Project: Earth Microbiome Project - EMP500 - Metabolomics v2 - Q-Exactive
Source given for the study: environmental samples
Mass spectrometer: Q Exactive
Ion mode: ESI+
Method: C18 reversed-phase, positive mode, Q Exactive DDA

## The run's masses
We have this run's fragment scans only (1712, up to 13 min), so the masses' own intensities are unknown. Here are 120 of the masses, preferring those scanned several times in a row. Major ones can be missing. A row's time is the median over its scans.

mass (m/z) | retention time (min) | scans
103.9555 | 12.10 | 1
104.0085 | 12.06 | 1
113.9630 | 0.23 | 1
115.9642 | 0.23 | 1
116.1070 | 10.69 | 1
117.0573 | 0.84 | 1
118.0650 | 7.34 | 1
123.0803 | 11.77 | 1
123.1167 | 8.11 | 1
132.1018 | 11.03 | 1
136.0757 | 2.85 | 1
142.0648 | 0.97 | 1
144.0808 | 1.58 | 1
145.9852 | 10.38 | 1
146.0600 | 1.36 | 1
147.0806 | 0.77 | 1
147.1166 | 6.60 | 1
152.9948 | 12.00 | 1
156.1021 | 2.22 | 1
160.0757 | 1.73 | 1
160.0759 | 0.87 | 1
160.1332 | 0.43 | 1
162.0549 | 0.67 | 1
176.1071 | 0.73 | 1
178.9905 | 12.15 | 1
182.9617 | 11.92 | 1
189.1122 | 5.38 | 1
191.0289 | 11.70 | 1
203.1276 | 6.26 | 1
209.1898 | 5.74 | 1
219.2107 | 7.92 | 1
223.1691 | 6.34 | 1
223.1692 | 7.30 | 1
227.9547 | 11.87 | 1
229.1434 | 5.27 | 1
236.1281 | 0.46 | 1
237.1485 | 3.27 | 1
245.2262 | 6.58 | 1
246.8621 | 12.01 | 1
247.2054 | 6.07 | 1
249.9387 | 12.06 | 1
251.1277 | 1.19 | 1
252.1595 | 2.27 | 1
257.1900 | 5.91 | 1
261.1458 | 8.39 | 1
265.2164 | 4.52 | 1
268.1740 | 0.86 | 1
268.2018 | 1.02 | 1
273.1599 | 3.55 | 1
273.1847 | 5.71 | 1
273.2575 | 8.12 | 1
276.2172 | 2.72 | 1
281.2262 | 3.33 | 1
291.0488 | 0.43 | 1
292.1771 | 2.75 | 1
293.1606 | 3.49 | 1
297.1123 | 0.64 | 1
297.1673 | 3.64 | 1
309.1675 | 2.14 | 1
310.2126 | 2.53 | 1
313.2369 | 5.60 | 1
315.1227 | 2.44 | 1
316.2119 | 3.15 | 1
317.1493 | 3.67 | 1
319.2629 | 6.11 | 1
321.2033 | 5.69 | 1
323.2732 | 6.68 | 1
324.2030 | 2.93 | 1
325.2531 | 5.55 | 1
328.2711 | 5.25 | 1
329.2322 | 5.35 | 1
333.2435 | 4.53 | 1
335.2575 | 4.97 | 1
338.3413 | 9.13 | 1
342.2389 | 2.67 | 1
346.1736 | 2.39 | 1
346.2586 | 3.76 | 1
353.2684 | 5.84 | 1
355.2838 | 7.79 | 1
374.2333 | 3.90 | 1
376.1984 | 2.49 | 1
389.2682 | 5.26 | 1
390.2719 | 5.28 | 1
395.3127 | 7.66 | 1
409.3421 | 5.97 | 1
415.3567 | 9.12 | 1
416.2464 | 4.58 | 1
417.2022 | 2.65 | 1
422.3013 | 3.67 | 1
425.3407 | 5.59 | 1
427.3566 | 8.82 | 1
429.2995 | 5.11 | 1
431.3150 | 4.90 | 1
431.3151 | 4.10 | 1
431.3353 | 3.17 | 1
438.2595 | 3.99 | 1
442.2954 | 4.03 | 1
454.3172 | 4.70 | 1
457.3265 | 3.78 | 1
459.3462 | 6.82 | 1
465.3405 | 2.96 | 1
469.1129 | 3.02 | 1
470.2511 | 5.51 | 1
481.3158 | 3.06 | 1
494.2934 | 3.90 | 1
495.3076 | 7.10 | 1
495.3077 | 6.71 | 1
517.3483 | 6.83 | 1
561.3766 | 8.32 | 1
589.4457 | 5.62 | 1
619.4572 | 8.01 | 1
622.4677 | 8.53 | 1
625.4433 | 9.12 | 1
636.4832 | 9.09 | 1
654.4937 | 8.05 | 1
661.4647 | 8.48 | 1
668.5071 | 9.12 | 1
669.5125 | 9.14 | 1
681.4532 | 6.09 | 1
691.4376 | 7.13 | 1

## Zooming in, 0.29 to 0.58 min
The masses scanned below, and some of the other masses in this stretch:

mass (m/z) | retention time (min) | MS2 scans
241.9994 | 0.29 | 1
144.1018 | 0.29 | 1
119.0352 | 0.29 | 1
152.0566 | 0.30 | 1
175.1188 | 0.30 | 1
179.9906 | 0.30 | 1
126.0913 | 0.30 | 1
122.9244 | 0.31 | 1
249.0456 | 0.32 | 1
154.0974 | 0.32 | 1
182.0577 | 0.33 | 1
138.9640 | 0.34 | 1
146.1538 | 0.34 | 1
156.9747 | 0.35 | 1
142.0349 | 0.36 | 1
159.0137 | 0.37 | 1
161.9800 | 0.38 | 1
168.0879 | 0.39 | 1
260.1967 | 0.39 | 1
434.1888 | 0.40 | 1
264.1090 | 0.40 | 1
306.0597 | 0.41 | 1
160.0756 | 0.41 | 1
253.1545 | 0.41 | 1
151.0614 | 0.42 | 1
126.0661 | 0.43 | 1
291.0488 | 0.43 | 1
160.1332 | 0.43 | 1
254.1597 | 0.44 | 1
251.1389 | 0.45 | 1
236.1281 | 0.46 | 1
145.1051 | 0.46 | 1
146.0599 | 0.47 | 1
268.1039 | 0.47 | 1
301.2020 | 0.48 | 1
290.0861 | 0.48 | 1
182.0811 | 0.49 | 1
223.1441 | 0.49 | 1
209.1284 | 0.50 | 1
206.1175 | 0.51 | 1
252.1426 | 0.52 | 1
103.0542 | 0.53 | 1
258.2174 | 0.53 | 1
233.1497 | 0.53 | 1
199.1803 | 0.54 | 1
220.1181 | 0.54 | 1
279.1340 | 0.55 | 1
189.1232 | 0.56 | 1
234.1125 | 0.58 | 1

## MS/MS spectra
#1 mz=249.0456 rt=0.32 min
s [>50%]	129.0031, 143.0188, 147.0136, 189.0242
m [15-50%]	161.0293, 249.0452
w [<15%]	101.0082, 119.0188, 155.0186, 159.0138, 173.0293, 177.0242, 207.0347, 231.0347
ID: Losses from the precursor: C2H2O to 207.0347, C2H4O2 to 189.0242.

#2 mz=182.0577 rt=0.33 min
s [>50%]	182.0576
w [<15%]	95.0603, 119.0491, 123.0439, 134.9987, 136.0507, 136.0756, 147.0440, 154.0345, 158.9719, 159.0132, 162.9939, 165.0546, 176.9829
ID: Tentative composition C7H13KNO2+. This ion alone may not settle the call.

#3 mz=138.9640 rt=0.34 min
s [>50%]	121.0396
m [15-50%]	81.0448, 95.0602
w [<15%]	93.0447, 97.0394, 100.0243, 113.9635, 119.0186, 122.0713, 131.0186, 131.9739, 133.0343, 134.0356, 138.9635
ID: Likely inorganic or metal-containing ion. This scan alone may not settle the call. Estimated probability 0.78.

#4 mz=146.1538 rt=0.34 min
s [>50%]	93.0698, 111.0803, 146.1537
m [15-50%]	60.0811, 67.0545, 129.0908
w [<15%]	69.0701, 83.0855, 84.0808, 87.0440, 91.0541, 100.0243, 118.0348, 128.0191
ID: Tentative composition C8H20NO+.

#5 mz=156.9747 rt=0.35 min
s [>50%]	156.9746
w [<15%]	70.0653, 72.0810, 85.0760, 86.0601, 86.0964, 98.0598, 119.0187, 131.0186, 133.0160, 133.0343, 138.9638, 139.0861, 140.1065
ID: Losses from the precursor: H2O to 138.9638.

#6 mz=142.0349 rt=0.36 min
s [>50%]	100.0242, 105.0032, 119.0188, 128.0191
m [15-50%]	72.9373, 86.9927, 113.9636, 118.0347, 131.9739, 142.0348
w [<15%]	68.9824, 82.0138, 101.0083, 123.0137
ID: Losses from the precursor: C2H2O to 100.0242, C2H4O2 to 82.0138.

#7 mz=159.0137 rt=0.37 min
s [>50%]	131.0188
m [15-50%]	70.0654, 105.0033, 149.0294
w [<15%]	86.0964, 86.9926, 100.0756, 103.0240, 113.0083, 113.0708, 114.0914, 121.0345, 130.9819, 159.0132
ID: Losses from the precursor: CO to 131.0188.

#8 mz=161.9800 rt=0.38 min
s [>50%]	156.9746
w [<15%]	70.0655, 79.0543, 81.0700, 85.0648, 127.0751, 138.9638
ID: No annotation.

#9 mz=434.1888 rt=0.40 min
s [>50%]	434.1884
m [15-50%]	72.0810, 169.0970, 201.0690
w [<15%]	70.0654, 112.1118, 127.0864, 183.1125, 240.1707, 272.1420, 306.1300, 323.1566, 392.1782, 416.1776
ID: C17H32N5O4S2+; most likely C17H31N5O4S2 as [M+H]+. No structure assigned. Estimated probability 0.87.
Fragment ions:
- m/z 434.1884 precursor
- m/z 416.1776 C17H30N5O3S2+
- m/z 392.1782 C15H30N5O3S2+
- m/z 323.1566 C12H27N4O2S2+
- m/z 306.1300 C12H24N3O2S2+
- m/z 272.1420 C12H22N3O2S+
- m/z 240.1707 C12H22N3O2+
- m/z 183.1125 C9H15N2O2+
- m/z 169.0970 C8H13N2O2+
- m/z 127.0864 C6H11N2O+
- m/z 112.1118 C7H14N+
- m/z 72.0810 C4H10N+
- m/z 70.0654 C4H8N+

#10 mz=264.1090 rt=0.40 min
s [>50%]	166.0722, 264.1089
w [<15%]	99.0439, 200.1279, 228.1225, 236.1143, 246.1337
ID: C11H14N5O3+; most likely C11H13N5O3 as [M+H]+. No structure assigned. This scan alone may not settle the call. Estimated probability 0.81.
Fragment ions:
- m/z 264.1089 precursor
- m/z 236.1143 C10H14N5O2+
- m/z 166.0722 C6H8N5O+
- m/z 99.0439 C5H7O2+

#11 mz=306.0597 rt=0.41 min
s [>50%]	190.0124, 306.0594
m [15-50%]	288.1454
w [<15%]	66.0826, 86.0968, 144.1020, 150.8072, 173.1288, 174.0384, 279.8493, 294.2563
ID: Tentative composition C10H13KN5O4+. This ion alone may not settle the call. Estimated probability 0.72.

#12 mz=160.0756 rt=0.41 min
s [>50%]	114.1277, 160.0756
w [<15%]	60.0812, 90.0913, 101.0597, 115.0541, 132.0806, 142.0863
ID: Tentative composition C10H10NO+.

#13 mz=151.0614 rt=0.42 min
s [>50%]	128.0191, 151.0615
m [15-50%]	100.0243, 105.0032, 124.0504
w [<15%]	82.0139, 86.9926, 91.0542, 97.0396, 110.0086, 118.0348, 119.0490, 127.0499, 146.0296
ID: Tentative composition C6H7N4O+. This scan alone may not settle the call. Some main peaks are unassigned, so the spectrum may be mixed.

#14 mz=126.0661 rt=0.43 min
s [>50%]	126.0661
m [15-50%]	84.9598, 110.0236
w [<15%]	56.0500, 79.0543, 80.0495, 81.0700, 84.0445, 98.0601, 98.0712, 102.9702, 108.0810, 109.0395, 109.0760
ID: C5H8N3O+; most likely C5H7N3O as [M+H]+. No structure assigned.

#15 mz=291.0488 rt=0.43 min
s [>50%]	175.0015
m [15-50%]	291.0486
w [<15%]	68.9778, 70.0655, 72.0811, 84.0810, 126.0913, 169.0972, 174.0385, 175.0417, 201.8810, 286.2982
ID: Tentative formulas, best first: C8H12N4O6P+, score 0.45; C9H12ClN4O5+, score 0.09. Low-mass fragments fit 84.0810 C5H10N+, 72.0811 C4H10N+, 70.0655 C4H8N+.

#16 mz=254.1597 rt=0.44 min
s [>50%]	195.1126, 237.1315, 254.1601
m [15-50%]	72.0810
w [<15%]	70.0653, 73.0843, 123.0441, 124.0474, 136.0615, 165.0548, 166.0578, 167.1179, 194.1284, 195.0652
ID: Tentative composition C10H24NO6+. The call may need more than this one scan.

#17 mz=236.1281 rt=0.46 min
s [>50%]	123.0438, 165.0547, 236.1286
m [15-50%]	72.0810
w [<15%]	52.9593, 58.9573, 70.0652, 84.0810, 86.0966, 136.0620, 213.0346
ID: C13H18NO3+; most likely C13H17NO3 as [M+H]+. No structure assigned. Estimated probability 0.77.
Ranked candidates for C13H17NO3 [M+H]+:
- 16% 3-(3,4-dihydroxyphenyl)-1-pyrrolidin-1-ylpropan-1-one, O=C(CCc1ccc(O)c(O)c1)N1CCCC1
- 4% 3-(4-hydroxyphenyl)-2-pyrrolidin-1-ylpropanoic acid, O=C(O)C(Cc1ccc(O)cc1)N1CCCC1
- 80% something else
Fragment ions:
- m/z 236.1286 precursor
- m/z 165.0547 C9H9O3+
- m/z 123.0438 C7H7O2+
- m/z 86.0966 C5H12N+
- m/z 84.0810 C5H10N+
- m/z 72.0810 C4H10N+
- m/z 70.0652 C4H8N+

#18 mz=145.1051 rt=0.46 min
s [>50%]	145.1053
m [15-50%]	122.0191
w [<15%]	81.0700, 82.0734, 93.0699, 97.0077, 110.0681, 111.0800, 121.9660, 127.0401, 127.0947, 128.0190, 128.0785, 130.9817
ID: Tentative composition C7H14NO2+. The selected precursor is its M+1 isotope peak.

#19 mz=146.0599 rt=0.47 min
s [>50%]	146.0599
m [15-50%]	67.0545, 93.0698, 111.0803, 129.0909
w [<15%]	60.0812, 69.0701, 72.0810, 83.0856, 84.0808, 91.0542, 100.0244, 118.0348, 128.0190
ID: Tentative composition C9H8NO+. This scan alone may not settle the call.

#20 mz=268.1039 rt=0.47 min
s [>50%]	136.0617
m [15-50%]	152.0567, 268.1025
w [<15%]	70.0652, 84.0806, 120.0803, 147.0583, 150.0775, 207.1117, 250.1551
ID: Tentatively Adenosine, Nc1ncnc2c1ncn2C1OC(CO)C(O)C1O (C10H13N5O4, [M+H]+). Estimated probability 0.66. Likely class: Purine nucleosides.
Ranked candidates for C10H13N5O4 [M+H]+:
- 66% Adenosine, Nc1ncnc2c1ncn2C1OC(CO)C(O)C1O
- 34% something else
Fragment ions:
- m/z 268.1025 precursor
- m/z 152.0567 C5H6N5O+
- m/z 150.0775 C6H8N5+
- m/z 136.0617 C5H6N5+
- m/z 84.0806 C5H10N+

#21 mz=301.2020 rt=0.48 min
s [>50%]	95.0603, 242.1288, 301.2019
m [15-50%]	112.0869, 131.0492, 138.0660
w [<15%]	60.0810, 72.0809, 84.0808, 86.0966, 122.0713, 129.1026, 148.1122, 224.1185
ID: Tentative formulas, best first: C17H25N4O+, score 0.85. The first would be C17H24N4O as [M+H]+. Assuming C17H25N4O+: assigned product ions: 242.1288 C14H16N3O+, 224.1185 C14H14N3+, 148.1122 C10H14N+, 138.0660 C6H8N3O+, 131.0492 C9H7O+, 129.1026 C6H13N2O+, 122.0713 C6H8N3+, 112.0869 C5H10N3+, 95.0603 C5H7N2+, 86.0966 C5H12N+, 84.0808 C5H10N+, 72.0809 C4H10N+, 60.0810 C3H10N+. Losses from the precursor: C3H9N to 242.1288.

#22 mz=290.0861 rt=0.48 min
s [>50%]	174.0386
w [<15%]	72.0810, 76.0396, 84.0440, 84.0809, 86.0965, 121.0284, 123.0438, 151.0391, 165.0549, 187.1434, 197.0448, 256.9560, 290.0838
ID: Appears at about the same time as scan 20, and together they fit one molecule, C10H13N5O4, as [M+H]+ there and [M+Na]+ here. Going by this scan only: Low-mass fragments fit 123.0438 C7H7O2+, 86.0965 C5H12N+.

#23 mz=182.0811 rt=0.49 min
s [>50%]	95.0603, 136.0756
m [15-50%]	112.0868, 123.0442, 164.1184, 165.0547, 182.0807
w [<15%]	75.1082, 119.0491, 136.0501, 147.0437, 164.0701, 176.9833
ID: Composition C9H12NO3+; not identified further.

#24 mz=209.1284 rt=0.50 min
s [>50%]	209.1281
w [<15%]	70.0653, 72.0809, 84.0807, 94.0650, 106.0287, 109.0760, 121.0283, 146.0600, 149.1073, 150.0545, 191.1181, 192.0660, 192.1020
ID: Composition C11H17N2O2+; not identified further. This scan alone may not settle the call. Estimated probability 0.93.
Fragment ions:
- m/z 209.1281 precursor
- m/z 192.1020 C11H14NO2+
- m/z 191.1181 C11H15N2O+
- m/z 150.0545 C8H8NO2+
- m/z 149.1073 C9H13N2+
- m/z 146.0600 C9H8NO+
- m/z 121.0283 C7H5O2+
- m/z 109.0760 C6H9N2+
- m/z 106.0287 C6H4NO+
- m/z 94.0650 C6H8N+
- m/z 84.0807 C5H10N+
- m/z 72.0809 C4H10N+
- m/z 70.0653 C4H8N+

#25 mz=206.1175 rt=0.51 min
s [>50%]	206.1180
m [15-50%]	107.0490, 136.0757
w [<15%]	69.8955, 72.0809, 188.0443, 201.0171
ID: C12H16NO2+; most likely C12H15NO2 as [M+H]+. No structure assigned. Estimated probability 0.88.
Fragment ions:
- m/z 206.1180 precursor
- m/z 136.0757 C8H10NO+
- m/z 107.0490 C7H7O+
- m/z 72.0809 C4H10N+

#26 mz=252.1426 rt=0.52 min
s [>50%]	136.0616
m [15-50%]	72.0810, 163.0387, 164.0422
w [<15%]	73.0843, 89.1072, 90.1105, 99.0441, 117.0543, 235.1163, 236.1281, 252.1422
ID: Low-mass fragments fit 117.0543 C5H9O3+, 89.1072 C4H13N2+, 72.0810 C4H10N+.

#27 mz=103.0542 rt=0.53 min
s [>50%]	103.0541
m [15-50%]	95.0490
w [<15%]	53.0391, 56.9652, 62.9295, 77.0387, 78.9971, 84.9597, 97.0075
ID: Composition C8H7+; not identified further. This scan alone may not settle the call.

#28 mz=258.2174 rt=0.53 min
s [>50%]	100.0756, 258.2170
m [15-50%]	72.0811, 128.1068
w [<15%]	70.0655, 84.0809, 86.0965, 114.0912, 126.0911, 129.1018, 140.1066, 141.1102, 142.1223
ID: C13H28N3O2+; most likely C13H27N3O2 as [M+H]+. No structure assigned. Estimated probability 0.84.
Ranked candidates for C13H27N3O2 [M+H]+:
- 12% CCCC(=O)NCCCCNCCCNC(C)=O (in silico)
- 7% CCCC(=O)NCCCNCCCCNC(C)=O (in silico)
- 81% something else
Fragment ions:
- m/z 258.2170 precursor
- m/z 142.1223 C8H16NO+
- m/z 140.1066 C8H14NO+
- m/z 129.1018 C6H13N2O+
- m/z 128.1068 C7H14NO+
- m/z 126.0911 C7H12NO+
- m/z 114.0912 C6H12NO+
- m/z 100.0756 C5H10NO+
- m/z 86.0965 C5H12N+
- m/z 84.0809 C5H10N+
- m/z 72.0811 C4H10N+
- m/z 70.0655 C4H8N+

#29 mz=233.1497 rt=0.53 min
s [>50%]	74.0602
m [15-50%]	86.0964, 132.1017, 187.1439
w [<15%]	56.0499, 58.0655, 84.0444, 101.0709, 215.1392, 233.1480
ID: C10H21N2O4+; most likely C10H20N2O4 as [M+H]+. No structure assigned. Estimated probability 0.99.
Fragment ions:
- m/z 233.1480 precursor
- m/z 215.1392 C10H19N2O3+
- m/z 187.1439 C9H19N2O2+
- m/z 132.1017 C6H14NO2+
- m/z 101.0709 C4H9N2O+
- m/z 86.0964 C5H12N+
- m/z 74.0602 C3H8NO+
- m/z 56.0499 C3H6N+

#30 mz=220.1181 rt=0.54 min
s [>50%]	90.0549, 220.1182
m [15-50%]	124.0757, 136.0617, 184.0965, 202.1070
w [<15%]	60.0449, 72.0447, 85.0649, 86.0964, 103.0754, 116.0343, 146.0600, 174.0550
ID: Likely pantothenic acid, CC(C)(CO)C(O)C(=O)NCCC(=O)O (C9H17NO5, [M+H]+). Estimated probability 0.82.
Ranked candidates for C9H17NO5 [M+H]+:
- 82% pantothenic acid, CC(C)(CO)C(O)C(=O)NCCC(=O)O
- 18% something else
Fragment ions:
- m/z 220.1182 precursor
- m/z 202.1070 C9H16NO4+
- m/z 184.0965 C9H14NO3+
- m/z 124.0757 C7H10NO+
- m/z 116.0343 C4H6NO3+
- m/z 103.0754 C5H11O2+
- m/z 90.0549 C3H8NO2+
- m/z 86.0964 C5H12N+
- m/z 85.0649 C5H9O+
- m/z 72.0447 C3H6NO+
- m/z 60.0449 C2H6NO+

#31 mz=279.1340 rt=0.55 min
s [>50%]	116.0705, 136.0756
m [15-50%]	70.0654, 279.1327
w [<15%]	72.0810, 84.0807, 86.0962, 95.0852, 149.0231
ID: Likely tyrosyl-proline, NC(Cc1ccc(O)cc1)C(=O)N1CCCC1C(=O)O or a close isomer (C14H18N2O4, [M+H]+). Estimated probability 0.78.
Fragment ions:
- m/z 279.1327 precursor
- m/z 149.0231 C8H5O3+
- m/z 136.0756 C8H10NO+
- m/z 116.0705 C5H10NO2+
- m/z 84.0807 C5H10N+
- m/z 72.0810 C4H10N+
- m/z 70.0654 C4H8N+

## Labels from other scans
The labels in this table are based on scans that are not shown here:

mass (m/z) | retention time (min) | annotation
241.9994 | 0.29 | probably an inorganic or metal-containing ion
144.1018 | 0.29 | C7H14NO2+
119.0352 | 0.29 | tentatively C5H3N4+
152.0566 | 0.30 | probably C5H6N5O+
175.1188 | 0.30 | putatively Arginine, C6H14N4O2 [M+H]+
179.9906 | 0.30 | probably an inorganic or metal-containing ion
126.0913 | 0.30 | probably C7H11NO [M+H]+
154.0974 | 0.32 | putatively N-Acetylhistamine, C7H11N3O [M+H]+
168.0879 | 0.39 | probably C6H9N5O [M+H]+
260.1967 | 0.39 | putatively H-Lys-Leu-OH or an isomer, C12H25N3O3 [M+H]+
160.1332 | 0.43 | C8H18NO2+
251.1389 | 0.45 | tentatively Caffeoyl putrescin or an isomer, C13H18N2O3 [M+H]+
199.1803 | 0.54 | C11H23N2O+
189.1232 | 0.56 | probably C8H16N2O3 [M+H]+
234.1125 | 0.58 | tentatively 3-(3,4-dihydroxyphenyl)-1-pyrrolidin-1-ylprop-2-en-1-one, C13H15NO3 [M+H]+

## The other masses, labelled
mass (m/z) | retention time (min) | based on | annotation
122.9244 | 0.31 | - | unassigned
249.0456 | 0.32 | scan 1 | unassigned
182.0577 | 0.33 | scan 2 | tentatively C7H13KNO2+
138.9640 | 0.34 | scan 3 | probably an inorganic or metal-containing ion
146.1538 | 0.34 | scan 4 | tentatively C8H20NO+
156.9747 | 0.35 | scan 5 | unassigned
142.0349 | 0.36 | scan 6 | unassigned
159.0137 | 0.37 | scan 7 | unassigned
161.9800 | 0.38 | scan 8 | unassigned
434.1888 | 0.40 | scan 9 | probably C17H31N5O4S2 [M+H]+
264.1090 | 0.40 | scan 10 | probably C11H13N5O3 [M+H]+
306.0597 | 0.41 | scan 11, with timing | probably [M+K]+ of the molecule that gives 268.1039 (tentatively Adenosine)
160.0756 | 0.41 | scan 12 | tentatively C10H10NO+
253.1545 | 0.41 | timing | probably [M+NH4]+ of the molecule that gives 236.1281 (C13H17NO3)
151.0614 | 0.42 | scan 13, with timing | probably [M+H-NH3]+ of the molecule that gives 168.0879 (C6H9N5O)
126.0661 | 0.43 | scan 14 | probably C5H7N3O [M+H]+
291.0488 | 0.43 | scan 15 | unassigned
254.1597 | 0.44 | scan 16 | tentatively C10H24NO6+
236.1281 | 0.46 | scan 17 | probably C13H17NO3 [M+H]+
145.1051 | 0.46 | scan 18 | perhaps an isotope peak of C7H14NO2+
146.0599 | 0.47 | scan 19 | tentatively C9H8NO+
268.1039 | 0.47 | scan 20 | tentatively Adenosine, C10H13N5O4 [M+H]+
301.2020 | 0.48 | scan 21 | unassigned
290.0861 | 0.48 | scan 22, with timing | probably [M+Na]+ of the molecule that gives 268.1039 (tentatively Adenosine)
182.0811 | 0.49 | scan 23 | probably C9H12NO3+
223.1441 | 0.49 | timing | probably [M+NH4]+ of the molecule that gives 206.1175 (C12H15NO2)
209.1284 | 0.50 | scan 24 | probably C11H17N2O2+
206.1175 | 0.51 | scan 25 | probably C12H15NO2 [M+H]+
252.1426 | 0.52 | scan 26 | unassigned
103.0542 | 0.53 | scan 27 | probably C8H7+
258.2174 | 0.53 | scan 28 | probably C13H27N3O2 [M+H]+
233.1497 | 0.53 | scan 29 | probably C10H20N2O4 [M+H]+
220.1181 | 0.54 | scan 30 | likely pantothenic acid, C9H17NO5 [M+H]+
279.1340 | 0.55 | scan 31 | likely tyrosyl-proline or an isomer, C14H18N2O4 [M+H]+

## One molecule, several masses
- At 0.39 min, 2 masses probably come from one molecule, C6H9N5O: 168.0879 [M+H]+ and 151.0614 [M+H-NH3]+.
- At 0.46 min, 2 masses probably come from one molecule, C13H17NO3: 236.1281 [M+H]+ and 253.1545 [M+NH4]+.
- At 0.47 min, 3 masses probably come from one molecule, tentatively Adenosine (C10H13N5O4): 268.1039 [M+H]+, 290.0861 [M+Na]+ and 306.0597 [M+K]+.
- At 0.51 min, 2 masses probably come from one molecule, C12H15NO2: 206.1175 [M+H]+ and 223.1441 [M+NH4]+.